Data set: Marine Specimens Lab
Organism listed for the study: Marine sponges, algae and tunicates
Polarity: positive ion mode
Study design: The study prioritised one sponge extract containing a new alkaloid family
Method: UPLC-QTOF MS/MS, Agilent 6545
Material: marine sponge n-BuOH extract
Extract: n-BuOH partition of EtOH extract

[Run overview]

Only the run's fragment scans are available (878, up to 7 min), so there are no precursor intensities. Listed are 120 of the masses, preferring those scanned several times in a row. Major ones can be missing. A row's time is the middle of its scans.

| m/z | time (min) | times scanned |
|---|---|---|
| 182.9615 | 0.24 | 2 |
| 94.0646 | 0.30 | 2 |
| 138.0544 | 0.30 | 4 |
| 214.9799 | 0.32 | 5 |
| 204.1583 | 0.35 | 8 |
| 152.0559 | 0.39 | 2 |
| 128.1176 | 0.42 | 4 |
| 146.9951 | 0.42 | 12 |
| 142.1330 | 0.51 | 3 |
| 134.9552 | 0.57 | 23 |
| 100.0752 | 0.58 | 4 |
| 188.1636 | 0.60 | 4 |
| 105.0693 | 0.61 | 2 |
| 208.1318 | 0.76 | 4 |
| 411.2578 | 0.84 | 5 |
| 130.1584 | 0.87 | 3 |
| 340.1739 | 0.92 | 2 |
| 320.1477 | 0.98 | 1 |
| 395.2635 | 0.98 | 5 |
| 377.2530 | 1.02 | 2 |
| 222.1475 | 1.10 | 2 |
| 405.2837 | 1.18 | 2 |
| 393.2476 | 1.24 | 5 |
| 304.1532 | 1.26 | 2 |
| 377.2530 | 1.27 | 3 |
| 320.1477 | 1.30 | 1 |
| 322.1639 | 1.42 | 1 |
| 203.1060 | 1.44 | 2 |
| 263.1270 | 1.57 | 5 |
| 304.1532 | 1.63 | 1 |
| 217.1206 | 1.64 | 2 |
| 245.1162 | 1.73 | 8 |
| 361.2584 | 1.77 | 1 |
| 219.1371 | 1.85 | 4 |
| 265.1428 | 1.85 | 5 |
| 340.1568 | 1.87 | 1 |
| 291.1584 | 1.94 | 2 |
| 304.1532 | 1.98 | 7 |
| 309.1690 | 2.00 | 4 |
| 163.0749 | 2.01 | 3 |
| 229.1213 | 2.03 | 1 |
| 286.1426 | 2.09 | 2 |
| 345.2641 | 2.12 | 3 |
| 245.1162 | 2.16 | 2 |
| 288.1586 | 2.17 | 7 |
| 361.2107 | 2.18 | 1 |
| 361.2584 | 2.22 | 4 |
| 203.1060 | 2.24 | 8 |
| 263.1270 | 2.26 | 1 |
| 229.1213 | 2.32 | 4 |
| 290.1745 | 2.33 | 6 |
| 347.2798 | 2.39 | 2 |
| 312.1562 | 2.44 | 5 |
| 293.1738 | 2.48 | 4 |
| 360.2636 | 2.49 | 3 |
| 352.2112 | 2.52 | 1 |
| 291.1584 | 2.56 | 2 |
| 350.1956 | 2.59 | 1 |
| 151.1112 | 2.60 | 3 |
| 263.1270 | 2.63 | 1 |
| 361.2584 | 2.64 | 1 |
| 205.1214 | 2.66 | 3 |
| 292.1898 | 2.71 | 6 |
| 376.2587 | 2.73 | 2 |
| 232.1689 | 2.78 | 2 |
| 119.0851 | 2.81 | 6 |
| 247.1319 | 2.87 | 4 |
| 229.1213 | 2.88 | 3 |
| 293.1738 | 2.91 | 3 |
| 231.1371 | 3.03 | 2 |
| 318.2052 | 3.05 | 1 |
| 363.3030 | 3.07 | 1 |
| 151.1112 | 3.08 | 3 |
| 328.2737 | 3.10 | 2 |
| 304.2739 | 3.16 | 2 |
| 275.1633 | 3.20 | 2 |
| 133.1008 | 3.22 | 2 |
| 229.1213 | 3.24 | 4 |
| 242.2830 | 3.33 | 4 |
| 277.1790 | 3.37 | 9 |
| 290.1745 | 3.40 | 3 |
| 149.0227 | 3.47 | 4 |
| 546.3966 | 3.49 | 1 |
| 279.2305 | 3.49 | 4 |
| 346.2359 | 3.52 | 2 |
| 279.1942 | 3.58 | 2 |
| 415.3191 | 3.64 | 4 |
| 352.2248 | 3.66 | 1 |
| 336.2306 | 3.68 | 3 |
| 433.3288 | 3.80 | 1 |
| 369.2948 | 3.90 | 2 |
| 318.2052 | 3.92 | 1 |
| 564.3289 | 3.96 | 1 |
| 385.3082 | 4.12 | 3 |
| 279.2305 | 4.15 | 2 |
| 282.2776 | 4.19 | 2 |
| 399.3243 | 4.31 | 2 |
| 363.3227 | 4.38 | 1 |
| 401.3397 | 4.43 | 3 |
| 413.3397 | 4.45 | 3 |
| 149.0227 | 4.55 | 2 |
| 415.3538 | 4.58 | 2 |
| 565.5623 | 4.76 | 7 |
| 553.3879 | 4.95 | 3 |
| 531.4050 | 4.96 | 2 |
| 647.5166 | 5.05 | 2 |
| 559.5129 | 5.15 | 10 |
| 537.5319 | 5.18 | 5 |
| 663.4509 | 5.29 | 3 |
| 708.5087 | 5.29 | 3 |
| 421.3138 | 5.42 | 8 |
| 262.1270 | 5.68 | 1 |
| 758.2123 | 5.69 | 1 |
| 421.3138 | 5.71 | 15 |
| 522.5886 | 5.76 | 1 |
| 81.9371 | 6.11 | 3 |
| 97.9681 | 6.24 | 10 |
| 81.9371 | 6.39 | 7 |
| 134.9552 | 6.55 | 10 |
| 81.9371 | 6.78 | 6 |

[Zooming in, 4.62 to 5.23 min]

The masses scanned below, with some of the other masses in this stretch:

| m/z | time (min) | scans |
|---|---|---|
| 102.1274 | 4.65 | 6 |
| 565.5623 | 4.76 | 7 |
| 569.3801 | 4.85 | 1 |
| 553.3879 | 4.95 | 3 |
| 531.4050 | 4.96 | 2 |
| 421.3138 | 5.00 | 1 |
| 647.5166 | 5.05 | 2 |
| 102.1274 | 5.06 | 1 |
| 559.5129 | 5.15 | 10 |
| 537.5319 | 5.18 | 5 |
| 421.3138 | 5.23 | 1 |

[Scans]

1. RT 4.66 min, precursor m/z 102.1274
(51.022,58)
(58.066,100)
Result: C6H16N+; most likely C6H15N as [M+H]+. No structure assigned. (p = 0.98). Likely class: Organonitrogen compounds.
Ranked candidates for C6H15N [M+H]+:
  Triethylamine, CCN(CC)CC, p=28%
  1,3-Dimethylbutylamine, CC(C)CC(C)N, p=13%
  Dipropylamine, CCCNCCC, p=11%
  N,N-dimethylbutylamine, CCCCN(C)C, p=8%
  something else, p=40%
Assigned peaks:
  58.066 = C3H8N+ (loss of C3H8)

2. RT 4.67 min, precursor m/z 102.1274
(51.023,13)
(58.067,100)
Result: Ion formula C6H16N+; adduct and structure open. This scan alone may not settle the call. Much of the strong signal is not assigned to this ion.

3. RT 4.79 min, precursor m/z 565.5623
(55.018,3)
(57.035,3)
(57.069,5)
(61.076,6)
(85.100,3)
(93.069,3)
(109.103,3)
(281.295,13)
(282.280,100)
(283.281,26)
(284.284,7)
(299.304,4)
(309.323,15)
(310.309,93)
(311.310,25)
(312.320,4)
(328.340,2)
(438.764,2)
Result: [M+H]+ of C36H72N2O2; probably N-[2-(hexadecanoylamino)ethyl]octadecanamide, CCCCCCCCCCCCCCCCCC(=O)NCCNC(=O)CCCCCCCCCCCCCCC or a near isomer. (p = 0.71).
Assigned peaks:
  57.069 = C4H9+
  61.076 = C2H9N2+
  281.295 = C18H37N2+
  282.280 = C18H36NO+
  299.304 = C18H39N2O+
  310.309 = C20H40NO+

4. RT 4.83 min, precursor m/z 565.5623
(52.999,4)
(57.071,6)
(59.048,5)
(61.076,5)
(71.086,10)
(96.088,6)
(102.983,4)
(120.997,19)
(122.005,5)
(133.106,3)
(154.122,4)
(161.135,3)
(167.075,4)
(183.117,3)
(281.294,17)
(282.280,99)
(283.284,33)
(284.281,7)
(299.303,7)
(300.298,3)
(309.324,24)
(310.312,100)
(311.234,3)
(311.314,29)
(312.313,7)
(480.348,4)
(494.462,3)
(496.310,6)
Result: Tentatively N-[2-(hexadecanoylamino)ethyl]octadecanamide, CCCCCCCCCCCCCCCCCC(=O)NCCNC(=O)CCCCCCCCCCCCCCC or a related isomer (C36H72N2O2, [M+H]+). (p = 0.68).
Assigned peaks:
  57.071 = C4H9+
  59.048 = C3H7O+
  61.076 = C2H9N2+
  71.086 = C5H11+
  154.122 = C9H16NO+
  281.294 = C18H37N2+
  282.280 = C18H36NO+
  299.303 = C18H39N2O+
  309.324 = C20H41N2+
  310.312 = C20H40NO+

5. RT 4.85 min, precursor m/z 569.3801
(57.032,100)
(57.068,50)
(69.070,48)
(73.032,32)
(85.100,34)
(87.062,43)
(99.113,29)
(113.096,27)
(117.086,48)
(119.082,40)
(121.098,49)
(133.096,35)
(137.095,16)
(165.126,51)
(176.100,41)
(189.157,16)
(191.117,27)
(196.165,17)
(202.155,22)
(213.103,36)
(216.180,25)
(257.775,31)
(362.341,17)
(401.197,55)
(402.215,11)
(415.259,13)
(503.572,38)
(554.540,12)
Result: C30H58NaO6S+; most likely C30H58O6S as [M+Na]+. No structure assigned. This ion alone may not settle the call. (p = 0.86).
Assigned peaks:
  57.032 = C3H5O+
  57.068 = C4H9+
  69.070 = C5H9+
  85.100 = C6H13+
  113.096 = C7H13O+
  165.126 = C11H17O+
  401.197 = C18H34NaO6S+ (loss of C12H24)

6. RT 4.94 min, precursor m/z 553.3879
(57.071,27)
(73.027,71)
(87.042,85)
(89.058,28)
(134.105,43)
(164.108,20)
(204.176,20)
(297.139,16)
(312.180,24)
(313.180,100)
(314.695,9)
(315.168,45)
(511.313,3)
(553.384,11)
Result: Ion formula probably C30H58NaO5S+. This scan alone may not settle the call.

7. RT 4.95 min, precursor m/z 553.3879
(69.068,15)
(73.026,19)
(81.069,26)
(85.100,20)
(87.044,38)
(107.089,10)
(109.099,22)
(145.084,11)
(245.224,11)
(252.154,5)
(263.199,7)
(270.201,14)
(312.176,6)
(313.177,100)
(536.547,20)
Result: Ion formula probably C30H58NaO5S+. This scan alone may not settle the call. Much of the strong signal is not assigned to this ion.

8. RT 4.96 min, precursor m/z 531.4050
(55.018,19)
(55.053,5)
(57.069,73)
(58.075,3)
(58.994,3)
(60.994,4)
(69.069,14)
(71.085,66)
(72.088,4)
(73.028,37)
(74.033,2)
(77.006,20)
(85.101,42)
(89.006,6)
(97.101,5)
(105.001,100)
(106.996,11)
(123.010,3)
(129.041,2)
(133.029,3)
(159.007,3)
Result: [M+H]+ of C30H58O5S; probably CCCCCCCCCCCCOC(=O)CCSCCC(=O)OCCCCCCC(O)CCCCC or a near isomer. (p = 0.85). Likely class: Carboxylic acids and derivatives.
Assigned peaks:
  55.018 = C3H3O+
  55.053 = C4H7+
  57.069 = C4H9+
  69.069 = C5H9+
  71.085 = C5H11+
  73.028 = C3H5O2+
  77.006 = C2H5OS+
  85.101 = C6H13+
  89.006 = C3H5OS+
  97.101 = C7H13+
  105.001 = C3H5O2S+

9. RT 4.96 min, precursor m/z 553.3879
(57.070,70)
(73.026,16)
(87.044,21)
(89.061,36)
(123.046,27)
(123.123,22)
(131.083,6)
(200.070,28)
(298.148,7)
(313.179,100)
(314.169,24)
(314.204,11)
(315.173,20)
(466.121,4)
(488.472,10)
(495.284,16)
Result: Comes out with scan 8, and together they fit one molecule, C30H58O5S, as [M+H]+ there and [M+Na]+ here. So this ion is probably C30H58NaO5S+.
Ranked candidates for C30H58O5S [M+Na]+:
  Didodecyl 3,3'-sulphinylbispropionate, CCCCCCCCCCCCOC(=O)CC[S+]([O-])CCC(=O)OCCCCCCCCCCCC, p=24%
  something else, p=76%
Assigned peaks:
  57.070 = C4H9+
  87.044 = C4H7O2+
  123.046 = C4H11O2S+
  313.179 = C15H30NaO3S+

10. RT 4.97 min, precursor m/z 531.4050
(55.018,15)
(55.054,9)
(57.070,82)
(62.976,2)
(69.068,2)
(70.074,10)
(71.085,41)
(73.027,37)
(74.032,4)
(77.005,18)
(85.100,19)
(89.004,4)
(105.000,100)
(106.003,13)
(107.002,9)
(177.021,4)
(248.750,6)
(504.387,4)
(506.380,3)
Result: [M+H]+ of C30H58O5S; probably CCCCCCCCCCCCOC(=O)CCSCCC(=O)OCCCCCCC(O)CCCCC or a near isomer. (p = 0.83). Likely class: Carboxylic acids and derivatives.
Assigned peaks:
  55.018 = C3H3O+
  55.054 = C4H7+
  57.070 = C4H9+
  71.085 = C5H11+
  73.027 = C3H5O2+
  77.005 = C2H5OS+
  85.100 = C6H13+
  105.000 = C3H5O2S+
  177.021 = C6H9O4S+

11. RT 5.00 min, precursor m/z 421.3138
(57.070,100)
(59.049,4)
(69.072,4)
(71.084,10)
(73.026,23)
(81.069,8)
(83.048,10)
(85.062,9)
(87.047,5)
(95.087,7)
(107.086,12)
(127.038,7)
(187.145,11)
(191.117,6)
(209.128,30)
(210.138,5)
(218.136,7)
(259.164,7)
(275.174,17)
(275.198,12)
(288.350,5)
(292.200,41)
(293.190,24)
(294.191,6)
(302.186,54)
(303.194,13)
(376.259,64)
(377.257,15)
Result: Precursor loses C2H7N to 376.259. Small ions: 107.086 C8H11+, 95.087 C7H11+, 57.070 C4H9+. No formula scored well. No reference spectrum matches.

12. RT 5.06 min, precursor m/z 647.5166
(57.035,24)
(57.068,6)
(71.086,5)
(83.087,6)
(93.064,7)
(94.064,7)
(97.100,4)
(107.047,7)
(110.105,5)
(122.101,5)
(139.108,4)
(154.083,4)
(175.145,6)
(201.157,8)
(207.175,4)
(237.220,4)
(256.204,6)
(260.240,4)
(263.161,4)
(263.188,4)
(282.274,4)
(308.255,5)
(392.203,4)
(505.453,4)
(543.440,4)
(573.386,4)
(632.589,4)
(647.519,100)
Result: Small ions: 97.100 C7H13+, 71.086 C5H11+, 57.035 C3H5O+. No formula scored well. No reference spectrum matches.

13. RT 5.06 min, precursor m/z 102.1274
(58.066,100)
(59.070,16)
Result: C6H16N+; most likely C6H15N as [M+H]+. No structure assigned. (p = 0.94). Likely class: Organonitrogen compounds.
Ranked candidates for C6H15N [M+H]+:
  Triethylamine, CCN(CC)CC, p=25%
  1,3-Dimethylbutylamine, CC(C)CC(C)N, p=8%
  Dipropylamine, CCCNCCC, p=6%
  hexylamine, CCCCCCN, p=6%
  something else, p=55%
Assigned peaks:
  58.066 = C3H8N+ (loss of C3H8)

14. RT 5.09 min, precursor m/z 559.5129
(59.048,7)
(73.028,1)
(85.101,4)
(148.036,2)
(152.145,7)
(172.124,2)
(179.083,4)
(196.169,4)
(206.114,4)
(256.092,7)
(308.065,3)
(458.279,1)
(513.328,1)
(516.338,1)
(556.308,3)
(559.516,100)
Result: Ion formula C34H68N2NaO2+; adduct and structure open. This ion alone may not settle the call.

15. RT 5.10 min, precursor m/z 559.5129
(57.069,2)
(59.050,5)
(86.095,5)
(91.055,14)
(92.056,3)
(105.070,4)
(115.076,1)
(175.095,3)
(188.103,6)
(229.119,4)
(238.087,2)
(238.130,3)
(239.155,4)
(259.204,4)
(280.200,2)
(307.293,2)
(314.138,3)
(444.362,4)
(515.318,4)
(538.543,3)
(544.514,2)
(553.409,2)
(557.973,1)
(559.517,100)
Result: Small ions: 115.076 C6H11O2+, 105.070 C8H9+, 91.055 C7H7+, 86.095 C5H12N+, 59.050 C3H7O+, 57.069 C4H9+. Often a marker: 91.055 (benzyl or tropylium), 86.095 (leucine or isoleucine immonium); isomers are possible. No formula scored well. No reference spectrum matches.

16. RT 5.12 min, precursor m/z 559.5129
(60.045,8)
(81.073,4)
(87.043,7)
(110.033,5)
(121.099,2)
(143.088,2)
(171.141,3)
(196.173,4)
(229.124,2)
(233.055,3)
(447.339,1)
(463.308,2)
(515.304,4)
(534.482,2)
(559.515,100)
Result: Small ions: 87.043 C4H7O2+, 60.045 C2H6NO+. No formula scored well. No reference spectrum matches.

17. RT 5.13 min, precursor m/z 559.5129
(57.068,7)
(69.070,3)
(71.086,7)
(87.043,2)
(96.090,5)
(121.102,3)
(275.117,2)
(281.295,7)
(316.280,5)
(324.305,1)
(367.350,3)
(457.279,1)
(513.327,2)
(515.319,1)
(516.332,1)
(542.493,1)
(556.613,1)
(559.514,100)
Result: Ion formula C34H68N2NaO2+; adduct and structure open. This ion alone may not settle the call.

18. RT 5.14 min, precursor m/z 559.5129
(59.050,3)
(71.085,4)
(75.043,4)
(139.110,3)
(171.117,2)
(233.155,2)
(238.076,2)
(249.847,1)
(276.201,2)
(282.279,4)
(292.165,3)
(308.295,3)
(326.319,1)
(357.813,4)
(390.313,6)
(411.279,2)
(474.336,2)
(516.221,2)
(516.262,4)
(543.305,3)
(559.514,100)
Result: Ion formula C34H68N2NaO2+; adduct and structure open. This ion alone may not settle the call.

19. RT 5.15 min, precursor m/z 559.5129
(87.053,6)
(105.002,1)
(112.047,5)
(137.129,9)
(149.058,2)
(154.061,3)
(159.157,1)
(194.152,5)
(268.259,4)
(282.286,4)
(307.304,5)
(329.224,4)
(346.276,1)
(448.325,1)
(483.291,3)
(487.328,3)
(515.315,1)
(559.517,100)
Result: Ion formula C34H68N2NaO2+; adduct and structure open. This ion alone may not settle the call.

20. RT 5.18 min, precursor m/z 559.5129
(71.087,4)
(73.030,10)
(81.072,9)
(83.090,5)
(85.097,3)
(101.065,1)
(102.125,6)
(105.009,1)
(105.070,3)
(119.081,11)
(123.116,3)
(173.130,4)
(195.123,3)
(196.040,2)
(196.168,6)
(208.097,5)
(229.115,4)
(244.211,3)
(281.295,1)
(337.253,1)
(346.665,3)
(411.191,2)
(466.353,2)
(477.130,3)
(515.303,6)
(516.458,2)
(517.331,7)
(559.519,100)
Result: Small ions: 105.070 C8H9+, 73.030 C3H5O2+, 71.087 C5H11+. No formula scored well. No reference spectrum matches.

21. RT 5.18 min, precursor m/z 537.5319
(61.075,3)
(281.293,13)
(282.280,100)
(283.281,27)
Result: Tentatively N-[2-(hexadecanoylamino)ethyl]hexadecanamide, CCCCCCCCCCCCCCCC(=O)NCCNC(=O)CCCCCCCCCCCCCCC or a related isomer (C34H68N2O2, [M+H]+). (p = 0.51).
Assigned peaks:
  281.293 = C18H37N2+
  282.280 = C18H36NO+

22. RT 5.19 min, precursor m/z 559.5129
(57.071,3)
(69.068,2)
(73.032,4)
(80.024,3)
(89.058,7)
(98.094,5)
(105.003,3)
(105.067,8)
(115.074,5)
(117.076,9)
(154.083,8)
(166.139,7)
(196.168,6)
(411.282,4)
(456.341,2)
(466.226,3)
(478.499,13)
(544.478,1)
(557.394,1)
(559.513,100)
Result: Appears at about the same time as scan 21, and together they fit one molecule, C34H68N2O2, as [M+H]+ there and [M+Na]+ here. Without that clue: Small ions: 89.058 C4H9O2+, 69.068 C5H9+, 57.071 C4H9+. Often a marker: 89.058 (polyethylene glycol unit); isomers are possible. No formula scored well. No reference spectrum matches.

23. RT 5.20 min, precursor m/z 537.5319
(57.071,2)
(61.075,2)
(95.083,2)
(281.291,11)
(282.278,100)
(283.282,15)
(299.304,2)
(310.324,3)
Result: Tentatively N-[2-(hexadecanoylamino)ethyl]hexadecanamide, CCCCCCCCCCCCCCCC(=O)NCCNC(=O)CCCCCCCCCCCCCCC or a related isomer (C34H68N2O2, [M+H]+). (p = 0.66). Likely class: Fatty Acyls.
Assigned peaks:
  282.278 = C18H36NO+

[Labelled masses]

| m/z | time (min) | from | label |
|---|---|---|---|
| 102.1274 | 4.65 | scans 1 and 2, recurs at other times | probably C6H15N [M+H]+ (perhaps background, or a peak's tail) |
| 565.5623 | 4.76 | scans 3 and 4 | likely N-[2-(hexadecanoylamino)ethyl]octadecanamide or an isomer, C36H72N2O2 [M+H]+, usually a lab contaminant |
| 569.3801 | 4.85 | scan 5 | probably C30H58O6S [M+Na]+ |
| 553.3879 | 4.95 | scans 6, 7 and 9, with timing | probably [M+Na]+ of the molecule that gives 531.4050 (likely CCCCCCCCCCCCOC(=O)CCSCCC(=O)OCCCCCCC(O)CCCCC or an isomer), usually a lab contaminant |
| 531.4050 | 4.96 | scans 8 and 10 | likely CCCCCCCCCCCCOC(=O)CCSCCC(=O)OCCCCCCC(O)CCCCC or an isomer, C30H58O5S [M+H]+, usually a lab contaminant |
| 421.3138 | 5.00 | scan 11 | unlabelled |
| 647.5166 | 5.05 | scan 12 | unlabelled |
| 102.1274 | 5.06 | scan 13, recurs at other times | probably C6H15N [M+H]+ (perhaps background, or a peak's tail) |
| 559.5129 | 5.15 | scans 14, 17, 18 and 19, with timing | probably [M+Na]+ of the molecule that gives 537.5319 (tentatively N-[2-(hexadecanoylamino)ethyl]hexadecanamide or an isomer), usually a lab contaminant |
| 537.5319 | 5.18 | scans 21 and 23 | tentatively N-[2-(hexadecanoylamino)ethyl]hexadecanamide or an isomer, C34H68N2O2 [M+H]+, usually a lab contaminant |
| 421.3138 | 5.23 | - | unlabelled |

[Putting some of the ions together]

- At 4.96 min, 2 masses probably come from one molecule, likely CCCCCCCCCCCCOC(=O)CCSCCC(=O)OCCCCCCC(O)CCCCC or an isomer (C30H58O5S), usually a lab contaminant: 531.4050 [M+H]+ and 553.3879 [M+Na]+.
- At 5.18 min, 2 masses probably come from one molecule, tentatively N-[2-(hexadecanoylamino)ethyl]hexadecanamide or an isomer (C34H68N2O2), usually a lab contaminant: 537.5319 [M+H]+ and 559.5129 [M+Na]+.